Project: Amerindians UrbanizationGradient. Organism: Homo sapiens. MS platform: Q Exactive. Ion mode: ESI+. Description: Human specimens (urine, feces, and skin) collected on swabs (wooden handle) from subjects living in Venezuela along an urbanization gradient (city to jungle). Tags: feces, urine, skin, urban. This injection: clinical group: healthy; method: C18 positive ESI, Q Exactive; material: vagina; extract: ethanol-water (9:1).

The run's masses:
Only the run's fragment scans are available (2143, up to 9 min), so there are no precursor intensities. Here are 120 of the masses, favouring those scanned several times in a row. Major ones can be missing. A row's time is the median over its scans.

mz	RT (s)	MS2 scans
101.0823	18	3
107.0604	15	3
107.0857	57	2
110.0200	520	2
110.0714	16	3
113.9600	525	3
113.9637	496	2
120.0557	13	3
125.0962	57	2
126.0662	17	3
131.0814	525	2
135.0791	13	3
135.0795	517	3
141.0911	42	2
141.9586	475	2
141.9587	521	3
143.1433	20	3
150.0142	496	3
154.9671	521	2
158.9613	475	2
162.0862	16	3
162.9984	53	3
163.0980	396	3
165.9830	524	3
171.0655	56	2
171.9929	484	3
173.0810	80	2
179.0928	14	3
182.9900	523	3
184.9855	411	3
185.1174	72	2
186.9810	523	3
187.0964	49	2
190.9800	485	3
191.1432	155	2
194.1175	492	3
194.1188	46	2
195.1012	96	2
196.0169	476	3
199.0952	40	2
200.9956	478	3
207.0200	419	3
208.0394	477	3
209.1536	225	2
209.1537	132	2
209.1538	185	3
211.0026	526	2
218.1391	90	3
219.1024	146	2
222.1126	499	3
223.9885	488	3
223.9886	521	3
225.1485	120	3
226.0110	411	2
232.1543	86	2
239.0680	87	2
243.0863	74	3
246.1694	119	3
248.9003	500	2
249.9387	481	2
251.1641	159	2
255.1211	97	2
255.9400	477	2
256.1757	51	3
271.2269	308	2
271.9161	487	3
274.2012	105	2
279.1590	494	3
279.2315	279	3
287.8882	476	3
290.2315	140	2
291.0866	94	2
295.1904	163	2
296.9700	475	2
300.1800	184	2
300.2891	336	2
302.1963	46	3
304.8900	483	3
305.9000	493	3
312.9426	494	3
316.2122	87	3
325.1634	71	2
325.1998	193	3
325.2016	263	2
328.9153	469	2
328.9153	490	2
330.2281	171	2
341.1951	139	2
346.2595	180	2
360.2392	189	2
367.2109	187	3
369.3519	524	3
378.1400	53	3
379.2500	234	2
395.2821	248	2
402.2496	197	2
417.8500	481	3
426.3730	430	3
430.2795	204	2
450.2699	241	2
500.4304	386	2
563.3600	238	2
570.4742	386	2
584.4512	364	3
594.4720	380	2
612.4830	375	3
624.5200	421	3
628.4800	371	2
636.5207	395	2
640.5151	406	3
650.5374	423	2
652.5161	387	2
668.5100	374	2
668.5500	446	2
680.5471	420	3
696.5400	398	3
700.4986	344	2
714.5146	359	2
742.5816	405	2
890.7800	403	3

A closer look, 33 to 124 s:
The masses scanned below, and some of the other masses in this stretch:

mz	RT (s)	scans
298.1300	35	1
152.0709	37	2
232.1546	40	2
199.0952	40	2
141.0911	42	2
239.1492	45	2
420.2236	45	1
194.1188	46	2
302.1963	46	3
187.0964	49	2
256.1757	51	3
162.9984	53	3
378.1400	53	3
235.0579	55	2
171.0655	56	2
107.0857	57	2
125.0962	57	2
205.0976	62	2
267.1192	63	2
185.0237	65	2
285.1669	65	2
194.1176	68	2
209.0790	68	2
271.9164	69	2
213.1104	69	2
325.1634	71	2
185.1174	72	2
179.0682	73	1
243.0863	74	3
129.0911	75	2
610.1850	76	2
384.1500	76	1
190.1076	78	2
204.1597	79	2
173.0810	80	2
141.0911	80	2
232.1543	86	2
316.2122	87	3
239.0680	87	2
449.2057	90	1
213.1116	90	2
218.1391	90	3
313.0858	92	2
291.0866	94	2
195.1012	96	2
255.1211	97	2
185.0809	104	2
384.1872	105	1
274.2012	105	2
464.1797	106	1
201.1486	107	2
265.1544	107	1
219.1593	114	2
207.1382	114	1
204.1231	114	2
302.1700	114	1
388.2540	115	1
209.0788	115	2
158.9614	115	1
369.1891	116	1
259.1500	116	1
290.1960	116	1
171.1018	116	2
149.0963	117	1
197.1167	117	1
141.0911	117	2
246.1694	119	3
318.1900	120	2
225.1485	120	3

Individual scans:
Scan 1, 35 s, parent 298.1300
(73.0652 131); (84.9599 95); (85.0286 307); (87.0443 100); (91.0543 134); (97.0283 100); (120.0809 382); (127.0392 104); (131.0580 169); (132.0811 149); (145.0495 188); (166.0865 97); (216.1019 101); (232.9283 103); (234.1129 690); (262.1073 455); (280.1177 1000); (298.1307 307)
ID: C14H20NO6+; most likely C14H19NO6 as [M+H]+. No structure assigned. Confidence 0.93.
Ranked candidates for C14H19NO6 [M+H]+:
- O=C(O)C(Cc1ccccc1)NCC1(O)OCC(O)C1O (0.24)
- O=C(O)C(Cc1ccccc1)NCC(=O)C(O)C(O)CO (0.19)
- something else (0.57)
Annotated peaks:
- 73.0652 = C4H9O+
- 85.0286 = C4H5O2+
- 87.0443 = C4H7O2+
- 91.0543 = C7H7+
- 97.0283 = C5H5O2+
- 120.0809 = C8H10N+
- 127.0392 = C6H7O3+
- 132.0811 = C9H10N+
- 145.0495 = C6H9O4+
- 166.0865 = C9H12NO2+
- 216.1019 = C13H14NO2+
- 234.1129 = C13H16NO3+
- 262.1073 = C14H16NO4+
- 280.1177 = C14H18NO5+
- 298.1307 = C14H20NO6+ precursor

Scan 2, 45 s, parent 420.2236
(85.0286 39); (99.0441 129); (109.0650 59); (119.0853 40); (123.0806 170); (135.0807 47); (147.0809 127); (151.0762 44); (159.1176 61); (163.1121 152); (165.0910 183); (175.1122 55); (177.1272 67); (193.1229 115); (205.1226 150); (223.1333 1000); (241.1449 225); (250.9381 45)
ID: C19H34NO9+; most likely C19H30O9 as [M+NH4]+. No structure assigned. Confidence 0.90.
Annotated peaks:
- 99.0441 = C5H7O2+
- 109.0650 = C7H9O+
- 119.0853 = C9H11+
- 135.0807 = C9H11O+
- 147.0809 = C10H11O+
- 151.0762 = C9H11O2+
- 159.1176 = C12H15+
- 163.1121 = C11H15O+
- 165.0910 = C10H13O2+
- 175.1122 = C12H15O+
- 177.1272 = C12H17O+
- 193.1229 = C12H17O2+
- 205.1226 = C13H17O2+
- 223.1333 = C13H19O3+
- 241.1449 = C13H21O4+

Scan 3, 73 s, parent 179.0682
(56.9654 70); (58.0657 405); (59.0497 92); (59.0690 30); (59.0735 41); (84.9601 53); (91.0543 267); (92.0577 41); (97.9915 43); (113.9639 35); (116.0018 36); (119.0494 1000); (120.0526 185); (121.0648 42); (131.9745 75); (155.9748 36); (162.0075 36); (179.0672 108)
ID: Ion formula probably C8H12NaO3+. This ion alone may not settle the call. Confidence 0.88.
Annotated peaks:
- 59.0497 = C3H7O+
- 91.0543 = C7H7+
- 119.0494 = C8H7O+
- 121.0648 = C8H9O+
- 179.0672 = C8H12NaO3+ precursor

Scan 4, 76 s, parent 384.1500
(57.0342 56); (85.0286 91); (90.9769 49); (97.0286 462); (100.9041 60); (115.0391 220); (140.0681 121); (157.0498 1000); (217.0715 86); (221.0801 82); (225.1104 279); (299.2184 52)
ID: C14H26NO11+; most likely C14H22O11 as [M+NH4]+. No structure assigned. Confidence 0.96.
Annotated peaks:
- 57.0342 = C3H5O+
- 85.0286 = C4H5O2+
- 97.0286 = C5H5O2+
- 115.0391 = C5H7O3+
- 157.0498 = C7H9O4+
- 217.0715 = C9H13O6+
- 221.0801 = C12H13O4+

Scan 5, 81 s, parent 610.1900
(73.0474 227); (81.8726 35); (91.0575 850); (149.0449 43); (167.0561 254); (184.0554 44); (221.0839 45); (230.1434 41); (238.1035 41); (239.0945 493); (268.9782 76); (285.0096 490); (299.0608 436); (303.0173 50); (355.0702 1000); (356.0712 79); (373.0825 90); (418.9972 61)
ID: Reads as siloxane background ion. Confidence 0.95.

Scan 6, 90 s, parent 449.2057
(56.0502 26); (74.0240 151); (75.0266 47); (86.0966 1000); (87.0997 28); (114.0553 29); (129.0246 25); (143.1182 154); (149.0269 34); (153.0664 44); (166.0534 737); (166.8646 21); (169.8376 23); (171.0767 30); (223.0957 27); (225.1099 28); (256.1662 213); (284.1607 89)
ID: C18H33N4O7S+; most likely C18H32N4O7S as [M+H]+. No structure assigned. Confidence 0.97.
Ranked candidates for C18H32N4O7S [M+H]+:
- CC(=O)NC(C)C(=O)NCC(=O)NC(CC(C)C)C(=O)NC(CCS(C)=O)C(=O)O (in silico) (0.06)
- CCC(C)C(NC(=O)CNC(=O)C(C)NC(C)=O)C(=O)NC(CCS(C)=O)C(=O)O (in silico) (0.04)
- something else (0.90)
Annotated peaks:
- 74.0240 = C2H4NO2+
- 86.0966 = C5H12N+
- 143.1182 = C7H15N2O+
- 153.0664 = C7H9N2O2+
- 166.0534 = C5H12NO3S+
- 256.1662 = C12H22N3O3+
- 284.1607 = C13H22N3O4+

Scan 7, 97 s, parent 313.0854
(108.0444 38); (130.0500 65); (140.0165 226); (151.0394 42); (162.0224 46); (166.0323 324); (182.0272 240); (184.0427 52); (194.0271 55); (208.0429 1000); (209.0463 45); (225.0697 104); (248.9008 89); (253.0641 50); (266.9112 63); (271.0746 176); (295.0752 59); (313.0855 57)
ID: [M+H]+ of C13H16N2O5S, probably Acetaminophen mercapturate, CC(=O)Nc1ccc(O)c(SCC(NC(C)=O)C(=O)O)c1. Confidence 0.74.
Ranked candidates for C13H16N2O5S [M+H]+:
- Acetaminophen mercapturate, CC(=O)Nc1ccc(O)c(SCC(NC(C)=O)C(=O)O)c1 (0.74)
- something else (0.26)
Annotated peaks:
- 130.0500 = C5H8NO3+
- 140.0165 = C6H6NOS+
- 151.0394 = C8H7O3+
- 162.0224 = C5H8NO3S+
- 166.0323 = C8H8NOS+
- 182.0272 = C8H8NO2S+
- 184.0427 = C8H10NO2S+
- 194.0271 = C9H8NO2S+
- 208.0429 = C10H10NO2S+
- 225.0697 = C10H13N2O2S+
- 253.0641 = C11H13N2O3S+
- 271.0746 = C11H15N2O4S+
- 295.0752 = C13H15N2O4S+
- 313.0855 = C13H17N2O5S+ precursor

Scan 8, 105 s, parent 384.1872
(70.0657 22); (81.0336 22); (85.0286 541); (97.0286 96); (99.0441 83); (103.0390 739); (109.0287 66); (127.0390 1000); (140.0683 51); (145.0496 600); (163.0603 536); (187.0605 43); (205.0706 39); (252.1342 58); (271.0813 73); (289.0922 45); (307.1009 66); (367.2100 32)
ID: C15H30NO10+; most likely C15H26O10 as [M+NH4]+. No structure assigned. Confidence 0.90. Class: Saccharolipids. This scan alone may not settle the call.
Ranked candidates for C15H26O10 [M+NH4]+:
- CC(C)OC1OC(COC(=O)CC(C)(O)CC(=O)O)C(O)C(O)C1O (0.18)
- CC(C)OC1OC(CO)C(OC(=O)CC(C)(O)CC(=O)O)C(O)C1O (0.10)
- something else (0.72)
Annotated peaks:
- 85.0286 = C4H5O2+
- 97.0286 = C5H5O2+
- 99.0441 = C5H7O2+
- 103.0390 = C4H7O3+
- 109.0287 = C6H5O2+
- 127.0390 = C6H7O3+
- 145.0496 = C6H9O4+
- 163.0603 = C6H11O5+
- 187.0605 = C8H11O5+
- 271.0813 = C12H15O7+
- 289.0922 = C12H17O8+
- 307.1009 = C12H19O9+

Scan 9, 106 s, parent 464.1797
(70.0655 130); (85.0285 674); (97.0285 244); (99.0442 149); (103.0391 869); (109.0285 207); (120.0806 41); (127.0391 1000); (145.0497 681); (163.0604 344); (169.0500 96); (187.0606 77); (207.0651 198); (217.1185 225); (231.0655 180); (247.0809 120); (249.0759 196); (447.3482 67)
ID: C19H30NO12+; most likely C19H26O12 as [M+NH4]+. No structure assigned. Confidence 0.96.
Ranked candidates for C19H26O12 [M+NH4]+:
- COc1cc(OC2OC(COC(=O)CC(C)(O)CC(=O)O)C(O)C(O)C2O)ccc1O (0.14)
- something else (0.86)
Annotated peaks:
- 85.0285 = C4H5O2+
- 97.0285 = C5H5O2+
- 99.0442 = C5H7O2+
- 103.0391 = C4H7O3+
- 109.0285 = C6H5O2+
- 127.0391 = C6H7O3+
- 145.0497 = C6H9O4+
- 163.0604 = C6H11O5+
- 169.0500 = C8H9O4+
- 187.0606 = C8H11O5+
- 207.0651 = C11H11O4+
- 231.0655 = C13H11O4+
- 247.0809 = C10H15O7+
- 249.0759 = C13H13O5+

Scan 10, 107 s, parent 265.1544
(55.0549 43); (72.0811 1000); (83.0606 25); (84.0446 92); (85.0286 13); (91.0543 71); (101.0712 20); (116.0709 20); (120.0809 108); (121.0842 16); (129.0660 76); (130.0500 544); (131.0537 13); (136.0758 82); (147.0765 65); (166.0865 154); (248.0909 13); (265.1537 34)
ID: [M+H]+ of C14H20N2O3; probably Valylphenylalanine, CC(C)C(N)C(=O)NC(Cc1ccccc1)C(=O)O or a near isomer. Confidence 0.72.
Annotated peaks:
- 55.0549 = C4H7+
- 72.0811 = C4H10N+
- 84.0446 = C4H6NO+
- 91.0543 = C7H7+
- 120.0809 = C8H10N+
- 129.0660 = C5H9N2O2+
- 130.0500 = C5H8NO3+
- 136.0758 = C8H10NO+
- 147.0765 = C5H11N2O3+
- 166.0865 = C9H12NO2+
- 265.1537 = C14H21N2O3+ precursor

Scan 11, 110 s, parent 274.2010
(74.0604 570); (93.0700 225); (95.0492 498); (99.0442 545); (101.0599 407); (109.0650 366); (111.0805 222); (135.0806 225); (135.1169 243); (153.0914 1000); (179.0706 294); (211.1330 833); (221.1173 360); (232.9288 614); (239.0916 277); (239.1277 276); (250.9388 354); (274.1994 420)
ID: The ion is C14H28NO4+. This scan alone may not settle the call. Confidence 0.94.
Annotated peaks:
- 93.0700 = C7H9+
- 95.0492 = C6H7O+
- 99.0442 = C5H7O2+
- 101.0599 = C5H9O2+
- 109.0650 = C7H9O+
- 111.0805 = C7H11O+
- 135.0806 = C9H11O+
- 135.1169 = C10H15+
- 211.1330 = C12H19O3+
- 274.1994 = C14H28NO4+ precursor

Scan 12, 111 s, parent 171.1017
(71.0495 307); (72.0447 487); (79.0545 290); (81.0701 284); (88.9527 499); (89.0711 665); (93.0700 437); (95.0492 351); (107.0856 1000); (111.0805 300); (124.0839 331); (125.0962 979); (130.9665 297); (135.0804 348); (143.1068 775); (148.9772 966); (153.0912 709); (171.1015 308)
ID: C9H15O3+; most likely C9H14O3 as [M+H]+. No structure assigned. Confidence 0.86.
Annotated peaks:
- 71.0495 = C4H7O+
- 79.0545 = C6H7+
- 81.0701 = C6H9+
- 93.0700 = C7H9+
- 95.0492 = C6H7O+
- 107.0856 = C8H11+
- 111.0805 = C7H11O+
- 135.0804 = C9H11O+
- 143.1068 = C8H15O2+
- 153.0912 = C9H13O2+
- 171.1015 = C9H15O3+ precursor

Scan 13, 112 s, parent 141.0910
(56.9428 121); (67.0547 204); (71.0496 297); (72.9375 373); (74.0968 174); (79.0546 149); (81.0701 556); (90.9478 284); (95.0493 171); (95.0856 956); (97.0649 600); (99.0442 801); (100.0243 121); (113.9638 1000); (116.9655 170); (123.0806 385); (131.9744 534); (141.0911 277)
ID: The ion is C8H13O2+. Confidence 0.99.
Annotated peaks:
- 67.0547 = C5H7+
- 71.0496 = C4H7O+
- 79.0546 = C6H7+
- 81.0701 = C6H9+
- 95.0493 = C6H7O+
- 95.0856 = C7H11+
- 97.0649 = C6H9O+
- 99.0442 = C5H7O2+
- 141.0911 = C8H13O2+ precursor

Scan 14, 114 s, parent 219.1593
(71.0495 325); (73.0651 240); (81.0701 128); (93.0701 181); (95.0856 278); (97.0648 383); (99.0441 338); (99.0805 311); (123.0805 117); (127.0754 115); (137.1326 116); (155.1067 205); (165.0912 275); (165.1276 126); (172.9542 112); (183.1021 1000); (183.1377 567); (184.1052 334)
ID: C11H23O4+; most likely C11H22O4 as [M+H]+. No structure assigned. Confidence 0.95.
Annotated peaks:
- 71.0495 = C4H7O+
- 73.0651 = C4H9O+
- 81.0701 = C6H9+
- 93.0701 = C7H9+
- 95.0856 = C7H11+
- 97.0648 = C6H9O+
- 99.0441 = C5H7O2+
- 99.0805 = C6H11O+
- 137.1326 = C10H17+
- 155.1067 = C9H15O2+
- 165.1276 = C11H17O+
- 183.1377 = C11H19O2+

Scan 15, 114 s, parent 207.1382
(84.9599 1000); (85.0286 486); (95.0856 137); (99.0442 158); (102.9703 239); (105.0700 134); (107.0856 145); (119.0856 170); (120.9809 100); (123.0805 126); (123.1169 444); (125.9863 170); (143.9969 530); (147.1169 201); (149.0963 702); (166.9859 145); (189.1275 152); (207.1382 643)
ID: The ion is C13H19O2+. May be an in-source fragment. Confidence 1.00.
Annotated peaks:
- 85.0286 = C4H5O2+
- 95.0856 = C7H11+
- 99.0442 = C5H7O2+
- 105.0700 = C8H9+
- 107.0856 = C8H11+
- 119.0856 = C9H11+
- 123.1169 = C9H15+
- 147.1169 = C11H15+
- 149.0963 = C10H13O+
- 189.1275 = C13H17O+
- 207.1382 = C13H19O2+ precursor

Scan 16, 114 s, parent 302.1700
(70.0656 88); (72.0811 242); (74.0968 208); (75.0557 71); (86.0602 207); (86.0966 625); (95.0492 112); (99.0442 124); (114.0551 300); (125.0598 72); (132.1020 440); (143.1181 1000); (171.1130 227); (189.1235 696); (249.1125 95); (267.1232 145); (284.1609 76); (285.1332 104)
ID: C13H24N3O5+; most likely C13H23N3O5 as [M+H]+. No structure assigned. Confidence 0.73.
Annotated peaks:
- 70.0656 = C4H8N+
- 72.0811 = C4H10N+
- 74.0968 = C4H12N+
- 75.0557 = C2H7N2O+
- 86.0602 = C4H8NO+
- 86.0966 = C5H12N+
- 95.0492 = C6H7O+
- 99.0442 = C5H7O2+
- 114.0551 = C5H8NO2+
- 125.0598 = C7H9O2+
- 132.1020 = C6H14NO2+
- 143.1181 = C7H15N2O+
- 171.1130 = C8H15N2O2+
- 189.1235 = C8H17N2O3+
- 284.1609 = C13H22N3O4+

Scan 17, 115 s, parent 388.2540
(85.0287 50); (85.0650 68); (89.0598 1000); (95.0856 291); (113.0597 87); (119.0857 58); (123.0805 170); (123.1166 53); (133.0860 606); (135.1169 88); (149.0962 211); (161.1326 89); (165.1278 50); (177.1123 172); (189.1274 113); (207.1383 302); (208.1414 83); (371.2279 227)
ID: [M+NH4]+ of C16H34O9, probably Octaethylene glycol, OCCOCCOCCOCCOCCOCCOCCOCCO. Confidence 0.83.
Ranked candidates for C16H34O9 [M+NH4]+:
- Octaethylene glycol, OCCOCCOCCOCCOCCOCCOCCOCCO (0.83)
- something else (0.17)
Annotated peaks:
- 85.0287 = C4H5O2+
- 85.0650 = C5H9O+
- 89.0598 = C4H9O2+
- 95.0856 = C7H11+
- 113.0597 = C6H9O2+
- 119.0857 = C9H11+
- 123.1166 = C9H15+
- 135.1169 = C10H15+
- 149.0962 = C10H13O+
- 161.1326 = C12H17+
- 165.1278 = C11H17O+
- 177.1123 = C8H17O4+
- 189.1274 = C13H17O+
- 207.1383 = C13H19O2+
- 371.2279 = C16H35O9+

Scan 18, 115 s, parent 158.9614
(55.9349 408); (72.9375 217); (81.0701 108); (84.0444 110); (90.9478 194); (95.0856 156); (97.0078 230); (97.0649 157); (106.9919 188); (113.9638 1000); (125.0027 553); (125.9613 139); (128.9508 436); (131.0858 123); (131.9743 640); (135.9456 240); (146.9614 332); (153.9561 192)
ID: Reads as salt cluster ion. Confidence 0.80.

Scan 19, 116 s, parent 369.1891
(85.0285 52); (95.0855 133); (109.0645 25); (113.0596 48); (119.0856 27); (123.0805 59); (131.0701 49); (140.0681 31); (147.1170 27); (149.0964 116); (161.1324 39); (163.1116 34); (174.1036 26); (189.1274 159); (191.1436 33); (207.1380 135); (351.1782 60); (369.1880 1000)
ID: Precursor loses H2O to 351.1782, C6H10O5 to 207.1380, C6H12O6 to 189.1274. Formula candidates: C19H29O7+, score 0.61; C17H30NaO7+, score 0.20. Under C19H29O7+: assigned ions: 207.1380 C13H19O2+, 191.1436 C13H19O+, 189.1274 C13H17O+, 163.1116 C11H15O+, 161.1324 C12H17+, 149.0964 C10H13O+, 147.1170 C11H15+, 131.0701 C6H11O3+, 119.0856 C9H11+, 113.0596 C6H9O2+, 109.0645 C7H9O+, 95.0855 C7H11+, 85.0285 C4H5O2+. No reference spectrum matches. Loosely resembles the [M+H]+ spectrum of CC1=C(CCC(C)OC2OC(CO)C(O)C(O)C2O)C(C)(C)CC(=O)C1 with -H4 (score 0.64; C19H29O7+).

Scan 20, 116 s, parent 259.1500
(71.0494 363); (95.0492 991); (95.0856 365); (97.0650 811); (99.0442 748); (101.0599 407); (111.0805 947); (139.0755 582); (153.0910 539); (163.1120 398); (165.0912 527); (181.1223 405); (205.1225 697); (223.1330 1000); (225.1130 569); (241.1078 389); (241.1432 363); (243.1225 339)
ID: Fragments with one fitting formula: 95.0856 C7H11+. No formula scored well. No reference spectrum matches.

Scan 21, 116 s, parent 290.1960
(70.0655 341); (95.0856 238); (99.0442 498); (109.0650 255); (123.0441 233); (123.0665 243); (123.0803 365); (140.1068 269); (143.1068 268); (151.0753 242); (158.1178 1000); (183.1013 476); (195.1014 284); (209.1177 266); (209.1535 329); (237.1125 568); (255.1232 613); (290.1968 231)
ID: Ion formula probably C14H28NO5+. This scan alone may not settle the call. Confidence 0.75.
Annotated peaks:
- 70.0655 = C4H8N+
- 95.0856 = C7H11+
- 99.0442 = C5H7O2+
- 109.0650 = C7H9O+
- 123.0441 = C7H7O2+
- 140.1068 = C8H14NO+
- 143.1068 = C8H15O2+
- 151.0753 = C9H11O2+
- 158.1178 = C8H16NO2+
- 195.1014 = C11H15O3+
- 209.1177 = C12H17O3+
- 209.1535 = C13H21O2+
- 290.1968 = C14H28NO5+ precursor

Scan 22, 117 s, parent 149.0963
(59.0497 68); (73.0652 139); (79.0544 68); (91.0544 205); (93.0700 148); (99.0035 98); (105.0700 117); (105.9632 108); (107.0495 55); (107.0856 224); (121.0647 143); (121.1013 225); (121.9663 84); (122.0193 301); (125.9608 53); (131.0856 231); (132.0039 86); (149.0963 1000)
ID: The ion is C10H13O+. Confidence 1.00.
Annotated peaks:
- 59.0497 = C3H7O+
- 73.0652 = C4H9O+
- 79.0544 = C6H7+
- 91.0544 = C7H7+
- 93.0700 = C7H9+
- 105.0700 = C8H9+
- 107.0495 = C7H7O+
- 107.0856 = C8H11+
- 121.0647 = C8H9O+
- 131.0856 = C10H11+
- 149.0963 = C10H13O+ precursor

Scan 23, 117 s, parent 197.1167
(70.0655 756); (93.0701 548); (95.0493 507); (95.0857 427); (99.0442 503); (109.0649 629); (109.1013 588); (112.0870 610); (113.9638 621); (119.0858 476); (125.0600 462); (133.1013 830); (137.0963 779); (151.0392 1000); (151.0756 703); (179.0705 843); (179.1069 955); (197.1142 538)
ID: Precursor loses H2O to 179.1069, C2H6O to 151.0756, C2H4O2 to 137.0963. Fragments with one fitting formula: 119.0858 C9H11+, 109.1013 C8H13+, 95.0857 C7H11+, 93.0701 C7H9+. No formula scored well. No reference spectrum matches.

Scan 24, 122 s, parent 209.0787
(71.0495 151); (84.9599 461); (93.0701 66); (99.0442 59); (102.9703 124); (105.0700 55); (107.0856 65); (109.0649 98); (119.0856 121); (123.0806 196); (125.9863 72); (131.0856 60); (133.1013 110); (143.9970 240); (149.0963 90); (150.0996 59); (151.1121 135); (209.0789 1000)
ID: Ion formula probably C9H14NaO4+.

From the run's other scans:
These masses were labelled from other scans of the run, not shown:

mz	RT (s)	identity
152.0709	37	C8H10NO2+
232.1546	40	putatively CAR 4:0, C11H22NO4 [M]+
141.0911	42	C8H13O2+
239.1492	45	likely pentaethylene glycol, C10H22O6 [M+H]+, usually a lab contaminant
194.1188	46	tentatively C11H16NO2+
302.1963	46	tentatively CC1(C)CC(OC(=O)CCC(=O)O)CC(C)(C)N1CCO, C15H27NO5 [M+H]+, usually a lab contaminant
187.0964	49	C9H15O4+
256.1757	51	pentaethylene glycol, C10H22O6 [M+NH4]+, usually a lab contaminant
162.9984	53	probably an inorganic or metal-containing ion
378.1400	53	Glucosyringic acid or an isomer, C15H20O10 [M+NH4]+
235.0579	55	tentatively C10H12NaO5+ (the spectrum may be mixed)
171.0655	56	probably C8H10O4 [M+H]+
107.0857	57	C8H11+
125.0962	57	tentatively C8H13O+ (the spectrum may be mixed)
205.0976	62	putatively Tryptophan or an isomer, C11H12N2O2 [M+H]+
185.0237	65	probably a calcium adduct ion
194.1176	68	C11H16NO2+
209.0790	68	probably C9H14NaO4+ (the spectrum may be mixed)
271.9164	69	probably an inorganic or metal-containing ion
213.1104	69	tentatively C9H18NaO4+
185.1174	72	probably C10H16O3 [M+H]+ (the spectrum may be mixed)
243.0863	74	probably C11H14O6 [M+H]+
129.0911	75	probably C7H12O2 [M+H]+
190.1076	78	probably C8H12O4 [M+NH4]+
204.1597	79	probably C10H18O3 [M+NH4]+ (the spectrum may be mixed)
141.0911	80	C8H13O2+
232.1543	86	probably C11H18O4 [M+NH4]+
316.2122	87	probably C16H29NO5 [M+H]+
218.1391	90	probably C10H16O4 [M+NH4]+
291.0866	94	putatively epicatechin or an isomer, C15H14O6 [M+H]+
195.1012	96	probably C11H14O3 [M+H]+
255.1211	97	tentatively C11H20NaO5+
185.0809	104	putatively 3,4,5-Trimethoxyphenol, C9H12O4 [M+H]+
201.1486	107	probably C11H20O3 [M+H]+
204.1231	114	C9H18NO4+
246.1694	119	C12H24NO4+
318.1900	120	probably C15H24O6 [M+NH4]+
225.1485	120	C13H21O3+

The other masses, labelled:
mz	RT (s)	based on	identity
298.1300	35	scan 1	probably C14H19NO6 [M+H]+
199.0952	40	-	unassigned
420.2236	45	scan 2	probably C19H30O9 [M+NH4]+
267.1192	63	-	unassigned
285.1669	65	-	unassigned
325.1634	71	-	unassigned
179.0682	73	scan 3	tentatively C8H12NaO3+
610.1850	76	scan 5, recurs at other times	probably a siloxane background ion (perhaps background, or a peak's tail)
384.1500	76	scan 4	probably C14H22O11 [M+NH4]+
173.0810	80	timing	probably [M+H]+ of the molecule that gives 190.1076 (C8H12O4)
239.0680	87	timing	probably [M+K]+ of the molecule that gives 218.1391 (C10H16O4)
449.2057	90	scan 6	probably C18H32N4O7S [M+H]+
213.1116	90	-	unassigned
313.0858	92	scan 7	likely Acetaminophen mercapturate, C13H16N2O5S [M+H]+
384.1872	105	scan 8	probably C15H26O10 [M+NH4]+
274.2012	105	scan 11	probably C14H28NO4+
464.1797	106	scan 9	probably C19H26O12 [M+NH4]+
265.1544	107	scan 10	likely Valylphenylalanine or an isomer, C14H20N2O3 [M+H]+
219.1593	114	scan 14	probably C11H22O4 [M+H]+
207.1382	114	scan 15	C13H19O2+
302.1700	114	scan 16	probably C13H23N3O5 [M+H]+
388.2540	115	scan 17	likely Octaethylene glycol, C16H34O9 [M+NH4]+, usually a lab contaminant
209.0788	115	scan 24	tentatively C9H14NaO4+
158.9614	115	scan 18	probably a salt cluster ion
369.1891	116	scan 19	unassigned
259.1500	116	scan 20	unassigned
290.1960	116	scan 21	tentatively C14H28NO5+
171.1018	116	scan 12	probably C9H14O3 [M+H]+
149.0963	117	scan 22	C10H13O+
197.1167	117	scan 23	unassigned
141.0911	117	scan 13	C8H13O2+

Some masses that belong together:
- At 78 s, 2 masses probably come from one molecule, C8H12O4: 190.1076 [M+NH4]+ and 173.0810 [M+H]+.
- At 90 s, 2 masses probably come from one molecule, C10H16O4: 218.1391 [M+NH4]+ and 239.0680 [M+K]+.